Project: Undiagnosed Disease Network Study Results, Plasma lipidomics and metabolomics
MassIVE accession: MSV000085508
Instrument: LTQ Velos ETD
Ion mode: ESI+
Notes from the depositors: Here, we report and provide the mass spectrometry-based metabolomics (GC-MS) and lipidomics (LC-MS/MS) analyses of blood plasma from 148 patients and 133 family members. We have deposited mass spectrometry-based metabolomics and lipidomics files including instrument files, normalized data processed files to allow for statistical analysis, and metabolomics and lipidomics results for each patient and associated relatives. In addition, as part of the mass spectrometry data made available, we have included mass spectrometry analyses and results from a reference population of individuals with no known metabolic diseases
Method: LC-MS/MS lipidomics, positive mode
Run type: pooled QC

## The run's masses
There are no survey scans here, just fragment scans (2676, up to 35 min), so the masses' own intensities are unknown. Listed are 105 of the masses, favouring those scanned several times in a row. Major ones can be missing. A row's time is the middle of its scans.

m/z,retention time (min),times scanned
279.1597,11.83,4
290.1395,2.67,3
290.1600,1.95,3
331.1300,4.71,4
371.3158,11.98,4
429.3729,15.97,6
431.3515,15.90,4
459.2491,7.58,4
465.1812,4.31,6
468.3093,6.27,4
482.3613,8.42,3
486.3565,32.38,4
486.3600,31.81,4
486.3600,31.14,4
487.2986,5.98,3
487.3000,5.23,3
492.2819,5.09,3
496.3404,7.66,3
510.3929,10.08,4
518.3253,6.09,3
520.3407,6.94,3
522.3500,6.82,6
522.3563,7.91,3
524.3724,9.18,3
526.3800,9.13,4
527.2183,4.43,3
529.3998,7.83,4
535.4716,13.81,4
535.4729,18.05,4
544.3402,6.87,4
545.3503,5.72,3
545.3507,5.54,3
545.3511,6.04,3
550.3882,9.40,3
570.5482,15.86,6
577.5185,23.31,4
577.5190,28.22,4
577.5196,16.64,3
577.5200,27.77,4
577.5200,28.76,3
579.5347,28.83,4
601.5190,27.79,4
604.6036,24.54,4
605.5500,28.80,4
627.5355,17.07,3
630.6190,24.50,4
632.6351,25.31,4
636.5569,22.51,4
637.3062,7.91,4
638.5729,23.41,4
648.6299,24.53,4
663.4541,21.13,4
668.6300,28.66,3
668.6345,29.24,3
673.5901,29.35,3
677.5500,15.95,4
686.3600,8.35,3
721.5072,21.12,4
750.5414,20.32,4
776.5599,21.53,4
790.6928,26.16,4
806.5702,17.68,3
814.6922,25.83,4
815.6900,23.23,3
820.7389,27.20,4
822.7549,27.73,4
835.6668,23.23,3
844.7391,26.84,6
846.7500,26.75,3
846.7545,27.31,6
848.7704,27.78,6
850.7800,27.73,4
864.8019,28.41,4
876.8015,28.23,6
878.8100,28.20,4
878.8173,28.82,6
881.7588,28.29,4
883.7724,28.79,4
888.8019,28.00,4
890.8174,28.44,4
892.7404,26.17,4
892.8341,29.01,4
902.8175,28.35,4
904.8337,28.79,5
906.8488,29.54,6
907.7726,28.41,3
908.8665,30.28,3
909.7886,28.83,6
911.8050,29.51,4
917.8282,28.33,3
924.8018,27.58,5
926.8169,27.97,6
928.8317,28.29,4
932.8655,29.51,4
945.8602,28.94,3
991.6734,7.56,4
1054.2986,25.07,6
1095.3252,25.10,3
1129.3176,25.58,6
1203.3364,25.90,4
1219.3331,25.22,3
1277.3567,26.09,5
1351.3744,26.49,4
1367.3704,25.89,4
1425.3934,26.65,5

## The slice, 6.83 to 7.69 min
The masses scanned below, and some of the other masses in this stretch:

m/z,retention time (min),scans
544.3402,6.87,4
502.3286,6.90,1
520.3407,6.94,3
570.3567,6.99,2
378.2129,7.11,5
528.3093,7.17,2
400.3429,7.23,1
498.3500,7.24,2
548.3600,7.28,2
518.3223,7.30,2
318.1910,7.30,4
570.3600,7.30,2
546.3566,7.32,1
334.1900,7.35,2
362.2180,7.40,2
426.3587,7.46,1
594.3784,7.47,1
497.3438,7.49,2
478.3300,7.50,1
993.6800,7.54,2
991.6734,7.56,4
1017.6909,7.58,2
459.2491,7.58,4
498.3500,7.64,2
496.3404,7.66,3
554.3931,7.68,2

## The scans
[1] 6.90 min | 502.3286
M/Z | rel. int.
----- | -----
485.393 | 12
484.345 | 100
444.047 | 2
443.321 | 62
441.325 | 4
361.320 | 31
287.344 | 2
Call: Ion formula probably C26H49NO6P+. A better scan would help confirm this.

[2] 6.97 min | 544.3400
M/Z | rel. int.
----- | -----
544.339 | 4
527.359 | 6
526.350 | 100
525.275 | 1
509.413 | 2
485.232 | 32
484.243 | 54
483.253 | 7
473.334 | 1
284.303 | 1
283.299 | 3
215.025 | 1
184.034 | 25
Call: Ion formula C28H51NO7P+; adduct and structure open. A better scan would help confirm this. Much of the strong signal is not assigned to this ion.

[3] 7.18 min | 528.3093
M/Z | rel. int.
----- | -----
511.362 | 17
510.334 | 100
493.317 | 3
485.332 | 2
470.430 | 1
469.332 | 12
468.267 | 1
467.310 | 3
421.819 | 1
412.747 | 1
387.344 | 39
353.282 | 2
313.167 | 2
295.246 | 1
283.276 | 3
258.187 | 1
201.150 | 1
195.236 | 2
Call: Ion formula C27H47NO7P+; adduct and structure open. A better scan would help confirm this. Much of the strong signal is not assigned to this ion.

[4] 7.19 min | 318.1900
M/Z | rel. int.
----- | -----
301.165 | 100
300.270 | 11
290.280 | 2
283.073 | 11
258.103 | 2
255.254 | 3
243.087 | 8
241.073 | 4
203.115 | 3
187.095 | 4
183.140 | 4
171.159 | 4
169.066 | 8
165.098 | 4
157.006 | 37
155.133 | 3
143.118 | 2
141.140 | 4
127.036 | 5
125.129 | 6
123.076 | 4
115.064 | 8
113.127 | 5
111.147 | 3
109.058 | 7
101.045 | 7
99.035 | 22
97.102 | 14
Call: Ion formula probably C15H28NO6+. A better scan would help confirm this.
Fragment ions: m/z 301.165 C15H25O6+; m/z 169.066 C12H9O+; m/z 97.102 C7H13+

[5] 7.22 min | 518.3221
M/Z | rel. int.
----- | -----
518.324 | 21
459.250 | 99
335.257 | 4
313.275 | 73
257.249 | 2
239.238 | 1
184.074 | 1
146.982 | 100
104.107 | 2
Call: A weak lead: LPC 16:0, C24H50NO7P, [M+Na]+.
Fragment ions: m/z 518.324 C24H50NNaO7P+ precursor; m/z 459.250 C21H41NaO7P+; m/z 313.275 C19H37O3+; m/z 146.982 C2H5NaO4P+

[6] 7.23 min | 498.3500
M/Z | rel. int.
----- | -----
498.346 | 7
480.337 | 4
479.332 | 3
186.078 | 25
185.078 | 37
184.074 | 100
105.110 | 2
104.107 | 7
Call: Ion formula probably C24H51NO7P+. The selected precursor is its M+2 isotope peak.

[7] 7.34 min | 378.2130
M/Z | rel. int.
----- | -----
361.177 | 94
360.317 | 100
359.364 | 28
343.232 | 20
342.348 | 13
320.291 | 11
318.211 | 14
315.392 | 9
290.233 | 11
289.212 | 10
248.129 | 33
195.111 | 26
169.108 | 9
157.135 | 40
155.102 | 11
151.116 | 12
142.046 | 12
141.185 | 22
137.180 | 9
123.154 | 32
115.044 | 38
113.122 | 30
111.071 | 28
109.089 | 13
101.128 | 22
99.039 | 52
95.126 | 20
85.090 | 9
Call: Small ions: 169.108 C7H13N4O+.

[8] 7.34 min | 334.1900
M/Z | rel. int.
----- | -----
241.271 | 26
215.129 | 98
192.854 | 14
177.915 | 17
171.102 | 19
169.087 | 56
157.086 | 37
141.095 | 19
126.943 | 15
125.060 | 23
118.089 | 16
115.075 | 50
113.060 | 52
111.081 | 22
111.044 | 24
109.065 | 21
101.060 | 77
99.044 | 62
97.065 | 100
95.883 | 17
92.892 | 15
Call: Small ions: 157.086 C8H13O3+, 125.060 C7H9O2+, 113.060 C6H9O2+, 111.081 C7H11O+.

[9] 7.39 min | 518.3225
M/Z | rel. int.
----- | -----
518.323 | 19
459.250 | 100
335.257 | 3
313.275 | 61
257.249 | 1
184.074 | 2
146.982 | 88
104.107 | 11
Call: A weak lead: LPC 16:0, C24H50NO7P, [M+Na]+.
Fragment ions: m/z 518.323 C24H50NNaO7P+ precursor; m/z 459.250 C21H41NaO7P+; m/z 313.275 C19H37O3+; m/z 146.982 C2H5NaO4P+; m/z 104.107 C5H14NO+

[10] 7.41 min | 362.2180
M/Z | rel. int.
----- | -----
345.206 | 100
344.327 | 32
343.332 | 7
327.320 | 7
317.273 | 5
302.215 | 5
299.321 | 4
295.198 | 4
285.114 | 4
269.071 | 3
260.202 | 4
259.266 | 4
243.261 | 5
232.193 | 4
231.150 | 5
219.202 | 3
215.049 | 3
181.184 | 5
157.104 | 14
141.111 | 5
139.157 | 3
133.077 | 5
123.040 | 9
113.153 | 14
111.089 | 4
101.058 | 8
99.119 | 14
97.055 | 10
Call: Ion formula C17H32NO7+; adduct and structure open. A better scan would help confirm this. Much of the strong signal is not assigned to this ion.

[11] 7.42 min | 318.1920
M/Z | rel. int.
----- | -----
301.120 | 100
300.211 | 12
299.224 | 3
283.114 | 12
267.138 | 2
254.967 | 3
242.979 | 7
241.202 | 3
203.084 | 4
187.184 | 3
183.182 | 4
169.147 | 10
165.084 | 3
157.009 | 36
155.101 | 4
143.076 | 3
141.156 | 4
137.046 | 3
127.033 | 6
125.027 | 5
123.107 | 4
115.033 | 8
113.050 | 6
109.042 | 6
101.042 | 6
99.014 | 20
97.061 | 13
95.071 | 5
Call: Ion formula C15H28NO6+; adduct and structure open. A better scan would help confirm this. Much of the strong signal is not assigned to this ion.

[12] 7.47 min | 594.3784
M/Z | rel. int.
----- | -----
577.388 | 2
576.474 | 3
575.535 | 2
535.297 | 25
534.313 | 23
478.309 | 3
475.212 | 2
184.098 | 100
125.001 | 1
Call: Ion formula C29H57NO9P+; adduct and structure open. A better scan would help confirm this.
Fragment ions: m/z 184.098 C9H14NO3+

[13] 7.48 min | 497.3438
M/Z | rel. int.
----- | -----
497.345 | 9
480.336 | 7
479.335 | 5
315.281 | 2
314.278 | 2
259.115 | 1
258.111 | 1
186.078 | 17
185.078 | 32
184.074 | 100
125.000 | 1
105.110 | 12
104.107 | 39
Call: Ion formula C24H51NO7P+; adduct and structure open. Likely class: Glycerophospholipids. The selected precursor is its M+1 isotope peak.

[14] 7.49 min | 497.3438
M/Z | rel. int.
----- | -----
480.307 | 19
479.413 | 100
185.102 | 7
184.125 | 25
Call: Ion formula probably C24H51NO7P+. The selected precursor is its M+1 isotope peak.

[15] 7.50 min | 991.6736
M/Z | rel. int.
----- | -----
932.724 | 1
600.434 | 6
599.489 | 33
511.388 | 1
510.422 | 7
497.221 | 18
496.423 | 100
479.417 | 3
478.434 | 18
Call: Ion formula C48H101N2O14P2+; adduct and structure open. A better scan would help confirm this.
Fragment ions: m/z 600.434 C29H62NO11+

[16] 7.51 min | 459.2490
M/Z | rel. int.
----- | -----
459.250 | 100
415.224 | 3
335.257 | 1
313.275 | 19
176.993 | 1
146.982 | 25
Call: Tentatively C=COP(=O)(O)OCC(O)COC(=O)CCCCCCCCCCCCCCC or a related isomer (C21H41O7P, [M+Na]+). Likely class: Glycerophospholipids.
Fragment ions: m/z 459.250 C21H41NaO7P+ precursor; m/z 313.275 C19H37O3+; m/z 146.982 C2H5NaO4P+
Possible structures for C21H41O7P [M+Na]+ (probability): 0.25 C=COP(=O)(O)OCC(O)COC(=O)CCCCCCCCCCCCCCC; 0.10 CCCCCCCCCCCCCCCC(=O)OCC(O)COP1(=O)OCCO1 (in silico); 0.65 something else

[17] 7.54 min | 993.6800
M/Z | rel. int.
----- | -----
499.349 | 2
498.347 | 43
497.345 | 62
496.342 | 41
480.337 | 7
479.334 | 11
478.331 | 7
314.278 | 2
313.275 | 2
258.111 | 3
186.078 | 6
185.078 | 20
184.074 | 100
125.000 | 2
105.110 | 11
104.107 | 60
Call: Ion formula probably C48H101N2O14P2+. The selected precursor is its M+2 isotope peak.

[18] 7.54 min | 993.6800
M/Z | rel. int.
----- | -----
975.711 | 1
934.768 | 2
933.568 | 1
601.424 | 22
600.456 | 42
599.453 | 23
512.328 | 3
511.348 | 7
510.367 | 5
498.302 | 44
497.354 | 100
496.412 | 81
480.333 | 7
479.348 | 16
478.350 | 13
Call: Ion formula probably C48H101N2O14P2+. The selected precursor is its M+2 isotope peak.

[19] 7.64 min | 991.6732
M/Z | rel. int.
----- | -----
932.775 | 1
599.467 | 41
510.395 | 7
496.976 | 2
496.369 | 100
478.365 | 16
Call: Ion formula C48H101N2O14P2+; adduct and structure open. A better scan would help confirm this.
Fragment ions: m/z 478.365 C25H53NO5P+

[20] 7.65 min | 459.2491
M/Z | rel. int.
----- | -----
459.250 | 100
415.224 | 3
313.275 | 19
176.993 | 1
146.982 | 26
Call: Tentatively C=COP(=O)(O)OCC(O)COC(=O)CCCCCCCCCCCCCCC or a related isomer (C21H41O7P, [M+Na]+). Likely class: Glycerophospholipids.
Fragment ions: m/z 459.250 C21H41NaO7P+ precursor; m/z 313.275 C19H37O3+; m/z 146.982 C2H5NaO4P+
Possible structures for C21H41O7P [M+Na]+ (probability): 0.25 C=COP(=O)(O)OCC(O)COC(=O)CCCCCCCCCCCCCCC; 0.10 CCCCCCCCCCCCCCCC(=O)OCC(O)COP1(=O)OCCO1 (in silico); 0.65 something else

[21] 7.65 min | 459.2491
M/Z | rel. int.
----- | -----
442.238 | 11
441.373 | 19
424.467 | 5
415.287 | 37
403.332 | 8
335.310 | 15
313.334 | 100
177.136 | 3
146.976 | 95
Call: Ion formula probably C21H41NaO7P+. A better scan would help confirm this.

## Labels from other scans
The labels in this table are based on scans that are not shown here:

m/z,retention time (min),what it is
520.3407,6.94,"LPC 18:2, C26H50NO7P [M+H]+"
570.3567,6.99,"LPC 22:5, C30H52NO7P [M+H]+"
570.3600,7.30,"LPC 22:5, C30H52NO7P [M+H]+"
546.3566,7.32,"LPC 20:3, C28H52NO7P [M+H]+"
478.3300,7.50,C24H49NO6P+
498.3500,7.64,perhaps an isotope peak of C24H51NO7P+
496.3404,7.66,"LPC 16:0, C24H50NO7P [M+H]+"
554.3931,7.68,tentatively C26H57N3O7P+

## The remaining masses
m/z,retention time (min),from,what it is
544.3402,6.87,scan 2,probably C28H51NO7P+ (the spectrum may be mixed)
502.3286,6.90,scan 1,tentatively C26H49NO6P+
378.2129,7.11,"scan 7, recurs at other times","unknown (perhaps background, or a peak's tail)"
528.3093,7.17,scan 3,probably C27H47NO7P+ (the spectrum may be mixed)
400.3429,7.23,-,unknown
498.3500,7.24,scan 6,perhaps an isotope peak of C24H51NO7P+
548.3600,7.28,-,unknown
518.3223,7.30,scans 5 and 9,"tentatively LPC 16:0, C24H50NO7P [M+Na]+"
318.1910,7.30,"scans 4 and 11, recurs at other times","tentatively C15H28NO6+ (perhaps background, or a peak's tail)"
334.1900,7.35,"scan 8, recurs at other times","unknown (perhaps background, or a peak's tail)"
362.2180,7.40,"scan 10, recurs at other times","probably C17H32NO7+ (the spectrum may be mixed) (perhaps background, or a peak's tail)"
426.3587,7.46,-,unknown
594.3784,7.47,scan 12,probably C29H57NO9P+
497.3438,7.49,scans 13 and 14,perhaps an isotope peak of C24H51NO7P+
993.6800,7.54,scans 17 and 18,perhaps an isotope peak of C48H101N2O14P2+
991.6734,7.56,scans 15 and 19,probably C48H101N2O14P2+
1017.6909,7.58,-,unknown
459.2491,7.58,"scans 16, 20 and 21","tentatively C=COP(=O)(O)OCC(O)COC(=O)CCCCCCCCCCCCCCC or an isomer, C21H41O7P [M+Na]+"